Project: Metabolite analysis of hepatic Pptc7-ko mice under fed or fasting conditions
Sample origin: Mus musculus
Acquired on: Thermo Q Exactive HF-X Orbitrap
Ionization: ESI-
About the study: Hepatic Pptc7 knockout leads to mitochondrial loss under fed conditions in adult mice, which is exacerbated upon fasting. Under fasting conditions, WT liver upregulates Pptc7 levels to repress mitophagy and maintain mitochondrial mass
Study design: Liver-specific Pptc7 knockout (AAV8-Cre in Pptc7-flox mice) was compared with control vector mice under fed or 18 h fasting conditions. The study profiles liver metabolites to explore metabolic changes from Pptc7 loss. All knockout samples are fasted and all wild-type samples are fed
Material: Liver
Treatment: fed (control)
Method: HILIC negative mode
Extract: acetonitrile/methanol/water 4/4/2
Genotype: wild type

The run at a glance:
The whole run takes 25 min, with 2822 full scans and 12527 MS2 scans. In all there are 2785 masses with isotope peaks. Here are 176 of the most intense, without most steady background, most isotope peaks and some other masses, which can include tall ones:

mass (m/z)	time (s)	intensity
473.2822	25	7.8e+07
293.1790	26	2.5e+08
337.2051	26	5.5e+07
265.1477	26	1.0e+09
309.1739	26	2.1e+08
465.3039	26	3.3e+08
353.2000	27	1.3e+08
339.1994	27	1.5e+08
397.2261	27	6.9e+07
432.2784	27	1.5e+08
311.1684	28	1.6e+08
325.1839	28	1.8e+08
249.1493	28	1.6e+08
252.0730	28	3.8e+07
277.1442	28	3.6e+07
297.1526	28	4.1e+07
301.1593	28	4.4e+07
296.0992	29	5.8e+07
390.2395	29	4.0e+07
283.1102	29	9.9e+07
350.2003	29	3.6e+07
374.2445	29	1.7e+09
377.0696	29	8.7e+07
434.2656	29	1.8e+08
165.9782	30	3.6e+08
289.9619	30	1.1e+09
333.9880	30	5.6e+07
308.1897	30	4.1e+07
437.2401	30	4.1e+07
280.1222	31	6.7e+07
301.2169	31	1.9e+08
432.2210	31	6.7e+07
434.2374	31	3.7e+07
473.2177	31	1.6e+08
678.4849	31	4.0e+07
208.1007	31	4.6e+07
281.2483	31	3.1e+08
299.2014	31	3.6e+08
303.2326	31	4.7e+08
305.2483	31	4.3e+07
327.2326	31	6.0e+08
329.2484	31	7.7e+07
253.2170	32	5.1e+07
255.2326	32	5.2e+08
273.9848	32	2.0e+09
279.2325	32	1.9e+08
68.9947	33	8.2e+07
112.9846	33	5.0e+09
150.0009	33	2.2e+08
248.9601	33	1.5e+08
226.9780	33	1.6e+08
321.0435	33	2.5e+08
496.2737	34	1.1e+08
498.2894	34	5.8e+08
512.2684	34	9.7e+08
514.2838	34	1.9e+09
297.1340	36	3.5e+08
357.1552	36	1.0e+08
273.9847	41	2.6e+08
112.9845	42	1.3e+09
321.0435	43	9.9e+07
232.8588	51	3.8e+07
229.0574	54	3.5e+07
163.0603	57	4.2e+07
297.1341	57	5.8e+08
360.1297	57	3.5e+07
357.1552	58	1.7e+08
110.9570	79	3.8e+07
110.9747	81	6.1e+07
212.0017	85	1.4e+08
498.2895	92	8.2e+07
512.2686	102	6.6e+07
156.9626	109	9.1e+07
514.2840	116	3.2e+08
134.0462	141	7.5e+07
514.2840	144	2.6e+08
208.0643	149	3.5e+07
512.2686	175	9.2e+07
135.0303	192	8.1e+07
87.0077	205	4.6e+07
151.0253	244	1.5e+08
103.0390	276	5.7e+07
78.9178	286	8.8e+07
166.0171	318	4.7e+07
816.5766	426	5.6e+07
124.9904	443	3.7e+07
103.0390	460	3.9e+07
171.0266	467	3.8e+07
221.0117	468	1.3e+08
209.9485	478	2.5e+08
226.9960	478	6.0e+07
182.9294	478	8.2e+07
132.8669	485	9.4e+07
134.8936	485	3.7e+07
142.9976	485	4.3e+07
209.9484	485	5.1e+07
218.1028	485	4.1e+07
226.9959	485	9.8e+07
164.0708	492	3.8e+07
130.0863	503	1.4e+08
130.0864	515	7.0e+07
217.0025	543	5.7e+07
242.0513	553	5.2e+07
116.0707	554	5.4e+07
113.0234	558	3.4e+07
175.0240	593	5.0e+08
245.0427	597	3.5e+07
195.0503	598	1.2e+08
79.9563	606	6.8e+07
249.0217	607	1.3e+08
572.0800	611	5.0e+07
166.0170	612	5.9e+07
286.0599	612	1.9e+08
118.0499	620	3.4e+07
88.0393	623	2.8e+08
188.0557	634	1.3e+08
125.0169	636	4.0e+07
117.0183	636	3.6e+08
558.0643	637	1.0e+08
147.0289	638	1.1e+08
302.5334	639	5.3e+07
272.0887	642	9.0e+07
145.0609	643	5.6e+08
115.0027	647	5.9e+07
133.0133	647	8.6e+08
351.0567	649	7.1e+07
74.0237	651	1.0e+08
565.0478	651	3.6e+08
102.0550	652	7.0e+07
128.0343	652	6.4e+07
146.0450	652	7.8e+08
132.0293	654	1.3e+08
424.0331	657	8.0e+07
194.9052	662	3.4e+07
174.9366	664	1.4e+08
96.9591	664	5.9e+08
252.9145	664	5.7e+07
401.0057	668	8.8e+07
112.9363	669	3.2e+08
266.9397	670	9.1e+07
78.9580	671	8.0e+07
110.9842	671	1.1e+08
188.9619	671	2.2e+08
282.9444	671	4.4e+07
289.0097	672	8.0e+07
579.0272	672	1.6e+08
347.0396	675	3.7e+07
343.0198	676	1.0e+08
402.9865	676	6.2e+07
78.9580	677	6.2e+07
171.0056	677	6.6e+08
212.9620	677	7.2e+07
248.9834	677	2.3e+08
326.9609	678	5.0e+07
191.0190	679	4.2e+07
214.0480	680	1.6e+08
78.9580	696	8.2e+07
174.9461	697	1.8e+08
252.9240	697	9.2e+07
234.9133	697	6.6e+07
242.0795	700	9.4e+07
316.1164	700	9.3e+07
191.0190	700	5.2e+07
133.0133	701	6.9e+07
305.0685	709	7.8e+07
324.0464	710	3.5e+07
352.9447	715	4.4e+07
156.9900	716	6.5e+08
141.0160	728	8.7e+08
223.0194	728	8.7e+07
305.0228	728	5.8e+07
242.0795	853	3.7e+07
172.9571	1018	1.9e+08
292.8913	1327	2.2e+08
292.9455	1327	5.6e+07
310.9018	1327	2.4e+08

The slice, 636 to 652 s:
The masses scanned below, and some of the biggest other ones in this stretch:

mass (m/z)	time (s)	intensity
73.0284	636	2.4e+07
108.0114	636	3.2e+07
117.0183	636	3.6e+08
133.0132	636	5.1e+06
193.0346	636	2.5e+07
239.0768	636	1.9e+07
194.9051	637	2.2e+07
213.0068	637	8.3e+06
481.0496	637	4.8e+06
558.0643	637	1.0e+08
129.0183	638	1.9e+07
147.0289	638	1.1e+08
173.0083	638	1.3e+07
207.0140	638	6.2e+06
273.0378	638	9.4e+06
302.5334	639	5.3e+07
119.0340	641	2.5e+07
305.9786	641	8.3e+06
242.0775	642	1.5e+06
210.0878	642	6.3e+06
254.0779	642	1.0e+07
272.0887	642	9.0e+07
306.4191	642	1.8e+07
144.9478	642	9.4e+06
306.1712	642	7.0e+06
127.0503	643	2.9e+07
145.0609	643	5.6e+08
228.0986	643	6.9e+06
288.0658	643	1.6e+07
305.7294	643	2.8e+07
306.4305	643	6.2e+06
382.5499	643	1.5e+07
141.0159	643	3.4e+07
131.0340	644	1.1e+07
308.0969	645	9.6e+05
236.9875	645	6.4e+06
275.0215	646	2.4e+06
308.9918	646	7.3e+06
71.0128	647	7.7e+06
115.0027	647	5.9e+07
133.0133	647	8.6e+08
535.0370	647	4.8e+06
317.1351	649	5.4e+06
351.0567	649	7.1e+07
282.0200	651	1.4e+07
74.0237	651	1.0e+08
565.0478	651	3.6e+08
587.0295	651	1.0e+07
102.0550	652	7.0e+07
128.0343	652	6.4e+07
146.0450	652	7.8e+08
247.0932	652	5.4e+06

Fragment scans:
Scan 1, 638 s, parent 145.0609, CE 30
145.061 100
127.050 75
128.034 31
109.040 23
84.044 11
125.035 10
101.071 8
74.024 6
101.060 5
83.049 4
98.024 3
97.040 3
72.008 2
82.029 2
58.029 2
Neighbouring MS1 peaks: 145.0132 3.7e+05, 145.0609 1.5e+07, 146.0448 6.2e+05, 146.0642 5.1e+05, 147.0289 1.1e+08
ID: Level 2: Glutamine | C5H10N2O3 | [M-H]- | NC(=O)CCC(N)C(=O)O The spectrum does not separate it from Ala-gly (CC(N)C(=O)NCC(=O)O).
Peaks:
  58.029 C2H4NO-
  72.008 C2H2NO2-
  74.024 C2H4NO2-
  84.044 C4H6NO-
  98.024 C4H4NO2-
  101.071 C4H9N2O-
  109.040 C5H5N2O-
  127.050 C5H7N2O2-
  128.034 C5H6NO3-
  145.061 precursor

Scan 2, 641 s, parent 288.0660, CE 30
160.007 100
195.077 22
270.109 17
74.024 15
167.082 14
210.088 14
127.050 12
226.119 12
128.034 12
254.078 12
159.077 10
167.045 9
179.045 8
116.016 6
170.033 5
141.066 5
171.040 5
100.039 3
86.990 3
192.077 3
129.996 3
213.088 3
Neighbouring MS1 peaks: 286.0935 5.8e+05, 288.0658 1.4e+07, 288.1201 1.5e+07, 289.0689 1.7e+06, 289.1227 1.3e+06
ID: Likely formula C10H15N3O5S ([M-H]-, ion C10H14N3O5S-). Confidence 0.92.
Peaks:
  74.024 C2H4NO2-
  116.016 C4H6NOS-
  127.050 C5H7N2O2-
  128.034 C5H6NO3-
  141.066 C6H9N2O2-
  159.077 C6H11N2O3-
  160.007 C5H6NO3S-
  167.045 C7H7N2O3-
  167.082 C8H11N2O2-
  171.040 C6H7N2O4-
  179.045 C8H7N2O3-
  195.077 C9H11N2O3-
  210.088 C9H12N3O3-
  254.078 C10H12N3O5-
Structure candidates for C10H15N3O5S [M-H]-, most likely first:
  O=C(O)CNC(=O)C(CS)NC(=O)C1CCC(=O)N1 (in silico), p=0.12
  O=C(O)CNC(=O)C(CS)NC1=NC(C(=O)O)CC1, p=0.05
  NC(CCC1=NC(C(=O)NCC(=O)O)CS1)C(=O)O, p=0.05
  NC1CCC(=O)NC(C(=O)NCC(=O)O)CSC1=O, p=0.04
  O=C(O)CNC(=O)C1CSC2(CCC(C(=O)O)N2)N1, p=0.03
  something else, p=0.71

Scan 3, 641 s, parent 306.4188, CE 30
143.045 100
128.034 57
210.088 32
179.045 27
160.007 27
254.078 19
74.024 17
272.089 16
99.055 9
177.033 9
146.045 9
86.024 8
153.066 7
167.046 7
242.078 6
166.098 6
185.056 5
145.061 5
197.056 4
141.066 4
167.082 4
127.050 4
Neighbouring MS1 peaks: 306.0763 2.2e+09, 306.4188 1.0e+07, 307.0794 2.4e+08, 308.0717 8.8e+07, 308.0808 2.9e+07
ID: No annotation. The spectrum may be mixed.

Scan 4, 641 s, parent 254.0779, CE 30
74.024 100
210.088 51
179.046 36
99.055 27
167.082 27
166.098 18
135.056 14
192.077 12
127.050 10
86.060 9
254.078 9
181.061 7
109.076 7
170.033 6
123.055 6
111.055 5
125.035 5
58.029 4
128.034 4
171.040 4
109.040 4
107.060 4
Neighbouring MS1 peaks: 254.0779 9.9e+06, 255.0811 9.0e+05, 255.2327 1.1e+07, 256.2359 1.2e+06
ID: Likely formula C10H13N3O5 ([M-H]-, ion C10H12N3O5-). Confidence 0.95. Class: Carboxylic acids and derivatives.
Peaks:
  58.029 C2H4NO-
  74.024 C2H4NO2-
  86.060 C4H8NO-
  99.055 C4H7N2O-
  109.076 C6H9N2-
  111.055 C5H7N2O-
  123.055 C6H7N2O-
  125.035 C5H5N2O2-
  127.050 C5H7N2O2-
  128.034 C5H6NO3-
  135.056 C7H7N2O-
  166.098 C8H12N3O-
  167.082 C8H11N2O2-
  171.040 C6H7N2O4-
  179.046 C8H7N2O3-
  181.061 C8H9N2O3-
  192.077 C9H10N3O2-
  210.088 C9H12N3O3-
  254.078 precursor

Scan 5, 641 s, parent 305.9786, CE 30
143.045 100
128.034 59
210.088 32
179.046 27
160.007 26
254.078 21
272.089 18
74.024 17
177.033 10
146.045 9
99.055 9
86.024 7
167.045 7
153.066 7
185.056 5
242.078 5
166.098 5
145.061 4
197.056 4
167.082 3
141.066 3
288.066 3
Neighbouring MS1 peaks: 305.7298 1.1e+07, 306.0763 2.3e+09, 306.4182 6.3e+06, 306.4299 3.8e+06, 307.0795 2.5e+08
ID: Unassigned. The spectrum may be mixed.

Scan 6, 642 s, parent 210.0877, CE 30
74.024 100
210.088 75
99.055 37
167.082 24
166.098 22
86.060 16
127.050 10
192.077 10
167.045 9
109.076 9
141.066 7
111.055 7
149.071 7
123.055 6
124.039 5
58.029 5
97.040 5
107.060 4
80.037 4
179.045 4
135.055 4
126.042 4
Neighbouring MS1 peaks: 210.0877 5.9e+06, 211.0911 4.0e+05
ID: Comes out with scan 4, which has this ion among its fragments, so it may be a piece broken off in the ion source. Without that clue: Ion formula C9H12N3O3-; adduct and structure open. Confidence 0.99. Class: Carboxylic acids and derivatives.
Peaks:
  58.029 C2H4NO-
  74.024 C2H4NO2-
  86.060 C4H8NO-
  97.040 C4H5N2O-
  99.055 C4H7N2O-
  107.060 C6H7N2-
  109.076 C6H9N2-
  111.055 C5H7N2O-
  123.055 C6H7N2O-
  124.039 C6H6NO2-
  127.050 C5H7N2O2-
  141.066 C6H9N2O2-
  149.071 C8H9N2O-
  166.098 C8H12N3O-
  167.045 C7H7N2O3-
  167.082 C8H11N2O2-
  192.077 C9H10N3O2-
  210.088 precursor

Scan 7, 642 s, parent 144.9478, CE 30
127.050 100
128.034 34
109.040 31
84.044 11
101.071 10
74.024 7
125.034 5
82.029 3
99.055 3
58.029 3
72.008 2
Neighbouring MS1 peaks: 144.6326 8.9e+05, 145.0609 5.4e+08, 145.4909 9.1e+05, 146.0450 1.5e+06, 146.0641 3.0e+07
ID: Not annotated. The spectrum may be mixed.

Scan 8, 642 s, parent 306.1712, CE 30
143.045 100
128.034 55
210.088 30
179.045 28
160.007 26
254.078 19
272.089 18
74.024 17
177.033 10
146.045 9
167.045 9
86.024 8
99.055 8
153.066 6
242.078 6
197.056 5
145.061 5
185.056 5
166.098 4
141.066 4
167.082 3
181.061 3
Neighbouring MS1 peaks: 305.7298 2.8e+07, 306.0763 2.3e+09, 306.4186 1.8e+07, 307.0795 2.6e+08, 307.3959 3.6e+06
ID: Unknown. The spectrum may be mixed.

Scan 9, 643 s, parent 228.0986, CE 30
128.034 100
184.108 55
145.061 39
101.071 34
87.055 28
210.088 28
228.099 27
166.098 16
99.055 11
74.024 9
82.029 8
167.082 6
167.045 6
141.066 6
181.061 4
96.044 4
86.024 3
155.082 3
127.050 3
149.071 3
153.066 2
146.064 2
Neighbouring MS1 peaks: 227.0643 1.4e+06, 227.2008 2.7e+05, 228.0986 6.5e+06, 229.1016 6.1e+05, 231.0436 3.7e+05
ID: Likely formula C9H15N3O4 ([M-H]-, ion C9H14N3O4-). Confidence 0.97.
Peaks:
  74.024 C2H4NO2-
  82.029 C4H4NO-
  87.055 C3H7N2O-
  96.044 C5H6NO-
  99.055 C4H7N2O-
  101.071 C4H9N2O-
  128.034 C5H6NO3-
  141.066 C6H9N2O2-
  145.061 C5H9N2O3-
  166.098 C8H12N3O-
  167.045 C7H7N2O3-
  167.082 C8H11N2O2-
  181.061 C8H9N2O3-
  184.108 C8H14N3O2-
  210.088 C9H12N3O3-
  228.099 precursor

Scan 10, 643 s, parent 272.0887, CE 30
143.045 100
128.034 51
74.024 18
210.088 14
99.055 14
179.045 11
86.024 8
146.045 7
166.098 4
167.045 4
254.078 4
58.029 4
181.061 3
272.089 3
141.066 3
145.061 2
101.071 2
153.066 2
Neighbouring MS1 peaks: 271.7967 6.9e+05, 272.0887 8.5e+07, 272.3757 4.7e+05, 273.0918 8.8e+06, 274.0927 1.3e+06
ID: Ion formula C10H14N3O6-; adduct and structure open. Confidence 1.00. Class: Carboxylic acids and derivatives.
Peaks:
  74.024 C2H4NO2-
  86.024 C3H4NO2-
  99.055 C4H7N2O-
  128.034 C5H6NO3-
  143.045 C5H7N2O3-
  146.045 C5H8NO4-
  166.098 C8H12N3O-
  179.045 C8H7N2O3-
  210.088 C9H12N3O3-
  272.089 precursor

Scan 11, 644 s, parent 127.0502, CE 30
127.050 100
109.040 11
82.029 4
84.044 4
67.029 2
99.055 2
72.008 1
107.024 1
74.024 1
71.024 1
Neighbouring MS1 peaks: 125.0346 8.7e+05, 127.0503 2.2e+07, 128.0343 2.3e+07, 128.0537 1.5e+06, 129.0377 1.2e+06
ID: Elutes with scan 1, and together they fit one molecule, C5H10N2O3, as [M-H]- there and [M-H-H2O]- here. So this ion is probably C5H7N2O2-.
Peaks:
  67.029 C3H3N2-
  71.024 C2H3N2O-
  72.008 C2H2NO2-
  74.024 C2H4NO2-
  82.029 C4H4NO-
  84.044 C4H6NO-
  99.055 C4H7N2O-
  109.040 C5H5N2O-
  127.050 precursor

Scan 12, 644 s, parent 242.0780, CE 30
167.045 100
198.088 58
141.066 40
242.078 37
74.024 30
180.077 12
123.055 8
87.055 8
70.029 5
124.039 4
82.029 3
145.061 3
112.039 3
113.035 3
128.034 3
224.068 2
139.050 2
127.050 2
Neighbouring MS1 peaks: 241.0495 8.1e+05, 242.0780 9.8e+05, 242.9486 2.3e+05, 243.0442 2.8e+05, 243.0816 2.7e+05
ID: Neutral losses: CO2 to 198.088, C2H5NO2 to 167.045.

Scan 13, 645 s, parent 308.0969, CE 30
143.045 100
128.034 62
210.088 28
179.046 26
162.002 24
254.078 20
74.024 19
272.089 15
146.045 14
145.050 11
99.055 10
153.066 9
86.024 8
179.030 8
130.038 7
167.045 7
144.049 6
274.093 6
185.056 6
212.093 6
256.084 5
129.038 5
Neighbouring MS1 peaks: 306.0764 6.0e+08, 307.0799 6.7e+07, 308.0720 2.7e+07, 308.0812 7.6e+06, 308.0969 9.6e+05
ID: Neutral losses: C6H12O6 to 128.034. The spectrum may be mixed.

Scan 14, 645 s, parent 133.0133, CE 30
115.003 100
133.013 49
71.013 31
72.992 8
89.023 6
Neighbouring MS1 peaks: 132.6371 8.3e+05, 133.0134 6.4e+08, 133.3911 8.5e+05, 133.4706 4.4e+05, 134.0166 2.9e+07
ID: Putatively Malic acid (C4H6O5, [M-H]-): C(O)(CC(=O)O)C(=O)O.
Peaks:
  71.013 C3H3O2-
  72.992 C2HO3-
  89.023 C3H5O3-
  115.003 C4H3O4-
  133.013 precursor

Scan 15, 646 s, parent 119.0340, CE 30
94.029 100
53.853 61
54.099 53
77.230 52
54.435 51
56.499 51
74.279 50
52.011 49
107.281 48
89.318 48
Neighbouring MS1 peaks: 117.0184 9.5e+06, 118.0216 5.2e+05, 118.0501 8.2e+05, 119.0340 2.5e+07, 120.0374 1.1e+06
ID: Best ion formula, uncertain: C4H7O4-. This scan alone may not settle the call. Some main peaks are unassigned, so the spectrum may be mixed.

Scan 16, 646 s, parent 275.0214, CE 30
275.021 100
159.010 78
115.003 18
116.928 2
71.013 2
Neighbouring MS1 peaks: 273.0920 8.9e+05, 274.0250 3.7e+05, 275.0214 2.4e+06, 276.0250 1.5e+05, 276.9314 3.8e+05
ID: Formula candidates: C10H11O7S-, score 0.18.

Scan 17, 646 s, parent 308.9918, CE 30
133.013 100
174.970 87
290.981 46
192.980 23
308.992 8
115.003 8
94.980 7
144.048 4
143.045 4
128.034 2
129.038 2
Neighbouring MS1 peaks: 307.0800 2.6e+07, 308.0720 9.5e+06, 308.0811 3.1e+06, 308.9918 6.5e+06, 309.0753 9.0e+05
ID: Formula candidates: C9H9O10S-, score 0.74. The first would be C9H10O10S as [M-H]-. If C9H9O10S-: assigned product ions: 290.981 C9H7O9S-, 192.980 C5H5O6S-, 174.970 C5H3O5S-, 133.013 C4H5O5-, 115.003 C4H3O4-, 94.980 CH3O3S-.

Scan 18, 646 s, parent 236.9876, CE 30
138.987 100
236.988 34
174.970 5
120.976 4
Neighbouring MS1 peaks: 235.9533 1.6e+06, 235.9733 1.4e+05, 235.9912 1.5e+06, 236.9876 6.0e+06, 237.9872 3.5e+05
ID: Likely inorganic or metal-containing ion. Confidence 0.80.

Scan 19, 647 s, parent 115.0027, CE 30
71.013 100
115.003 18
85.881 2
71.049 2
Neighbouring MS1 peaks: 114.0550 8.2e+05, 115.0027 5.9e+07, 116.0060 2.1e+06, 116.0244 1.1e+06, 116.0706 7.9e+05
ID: Appears at about the same time as scan 14, and the two masses fit one molecule, C4H6O5, as [M-H]- there and [M-H-H2O]- here. Going by this scan only: Tentatively Fumaric acid, O=C(O)C=CC(=O)O (C4H4O4, [M-H]-). This scan alone may not settle the call. Confidence 0.53.
Peaks:
  71.013 C3H3O2-
  115.003 precursor
Structure candidates for C4H4O4 [M-H]-, most likely first:
  Fumaric acid, O=C(O)C=CC(=O)O, p=0.53
  5,5-dihydroxyfuran-2-one, O=C1C=CC(O)(O)O1, p=0.04
  something else, p=0.43

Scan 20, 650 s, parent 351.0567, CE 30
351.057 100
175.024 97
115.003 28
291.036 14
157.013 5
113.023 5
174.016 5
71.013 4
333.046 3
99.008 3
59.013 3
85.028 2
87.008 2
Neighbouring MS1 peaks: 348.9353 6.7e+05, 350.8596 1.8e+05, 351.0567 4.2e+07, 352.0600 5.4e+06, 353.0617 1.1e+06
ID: Ion formula C12H15O12-; adduct and structure open. Confidence 1.00. Class: Dihydrofurans.
Peaks:
  71.013 C3H3O2-
  113.023 C5H5O3-
  115.003 C4H3O4-
  157.013 C6H5O5-
  175.024 C6H7O6-
  291.036 C10H11O10-
  351.057 precursor

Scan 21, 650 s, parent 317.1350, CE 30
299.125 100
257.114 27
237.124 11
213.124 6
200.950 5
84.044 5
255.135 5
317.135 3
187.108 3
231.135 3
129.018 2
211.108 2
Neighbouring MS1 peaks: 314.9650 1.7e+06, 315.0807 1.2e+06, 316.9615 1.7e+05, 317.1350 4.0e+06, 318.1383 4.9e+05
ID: Formula candidates: C13H21N2O7-, score 0.84. The first would be C13H22N2O7 as [M-H]-. If C13H21N2O7-: peaks explained: 299.125 C13H19N2O6-, 257.114 C11H17N2O5-, 255.135 C12H19N2O4-, 237.124 C12H17N2O3-, 213.124 C10H17N2O3-, 84.044 C4H6NO-.

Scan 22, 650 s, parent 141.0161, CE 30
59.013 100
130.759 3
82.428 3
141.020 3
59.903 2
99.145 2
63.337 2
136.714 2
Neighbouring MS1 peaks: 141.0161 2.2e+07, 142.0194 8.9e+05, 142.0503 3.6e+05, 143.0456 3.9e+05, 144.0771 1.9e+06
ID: Likely formula C4H8O4 ([M+Na-2H]-, ion C4H6NaO4-). This ion alone may not settle the call. Confidence 0.81.
Peaks:
  59.013 C2H3O2-

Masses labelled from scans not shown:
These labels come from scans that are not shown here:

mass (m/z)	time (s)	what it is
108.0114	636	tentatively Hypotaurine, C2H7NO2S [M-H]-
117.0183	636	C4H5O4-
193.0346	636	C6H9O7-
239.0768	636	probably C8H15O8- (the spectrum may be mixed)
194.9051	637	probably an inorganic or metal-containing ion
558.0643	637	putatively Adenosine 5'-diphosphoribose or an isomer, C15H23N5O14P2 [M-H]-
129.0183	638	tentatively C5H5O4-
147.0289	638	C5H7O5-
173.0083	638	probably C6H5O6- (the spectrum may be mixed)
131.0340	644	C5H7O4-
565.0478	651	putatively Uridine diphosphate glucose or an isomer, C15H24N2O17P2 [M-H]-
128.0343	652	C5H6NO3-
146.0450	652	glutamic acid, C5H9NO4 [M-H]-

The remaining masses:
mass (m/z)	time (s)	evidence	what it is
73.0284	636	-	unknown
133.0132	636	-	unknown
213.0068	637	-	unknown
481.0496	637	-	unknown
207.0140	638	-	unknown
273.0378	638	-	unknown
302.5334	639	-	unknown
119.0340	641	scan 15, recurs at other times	tentatively C4H7O4- (the spectrum may be mixed) (perhaps background, or a peak's tail)
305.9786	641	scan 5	unknown
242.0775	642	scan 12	unknown
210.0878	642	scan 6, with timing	probably [M-H-H2O]- of the molecule that gives 228.0986 (C9H15N3O4)
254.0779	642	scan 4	probably C10H13N3O5 [M-H]-
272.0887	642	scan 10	C10H14N3O6-
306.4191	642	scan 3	unknown
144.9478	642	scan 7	unknown
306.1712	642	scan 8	unknown
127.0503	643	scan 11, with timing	probably [M-H-H2O]- of the molecule that gives 145.0609 (putatively Glutamine or an isomer)
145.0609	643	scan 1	putatively Glutamine or an isomer, C5H10N2O3 [M-H]-
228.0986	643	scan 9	probably C9H15N3O4 [M-H]-
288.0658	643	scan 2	probably C10H15N3O5S [M-H]-
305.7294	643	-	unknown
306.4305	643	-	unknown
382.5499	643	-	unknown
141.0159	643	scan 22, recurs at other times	probably C4H8O4 [M+Na-2H]- (perhaps background, or a peak's tail)
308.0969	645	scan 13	unknown
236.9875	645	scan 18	probably an inorganic or metal-containing ion
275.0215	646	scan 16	unknown
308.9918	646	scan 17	unknown
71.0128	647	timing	probably an in-source fragment of the molecule that gives 133.0133 (putatively Malic acid)
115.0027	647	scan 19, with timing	tentatively Fumaric acid, C4H4O4 [M-H]-, though it may just be [M-H-H2O]- of the molecule that gives 133.0133 (putatively Malic acid)
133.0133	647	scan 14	putatively Malic acid, C4H6O5 [M-H]-
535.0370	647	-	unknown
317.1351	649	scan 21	unknown
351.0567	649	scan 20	C12H15O12-
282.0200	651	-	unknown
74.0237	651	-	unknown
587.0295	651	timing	probably [M+Na-2H]- of the molecule that gives 565.0478 (putatively Uridine diphosphate glucose or an isomer)
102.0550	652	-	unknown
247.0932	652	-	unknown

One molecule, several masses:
- At 643 s, 2 masses probably come from one molecule, putatively Glutamine or an isomer (C5H10N2O3): 145.0609 [M-H]- and 127.0503 [M-H-H2O]-.
- At 643 s, 2 masses probably come from one molecule, C9H15N3O4: 228.0986 [M-H]- and 210.0878 [M-H-H2O]-.
- At 647 s, 2 masses probably come from one molecule, putatively Malic acid (C4H6O5): 133.0133 [M-H]- and 71.0128 fragment.
- At 651 s, 2 masses probably come from one molecule, putatively Uridine diphosphate glucose or an isomer (C15H24N2O17P2): 565.0478 [M-H]- and 587.0295 [M+Na-2H]-.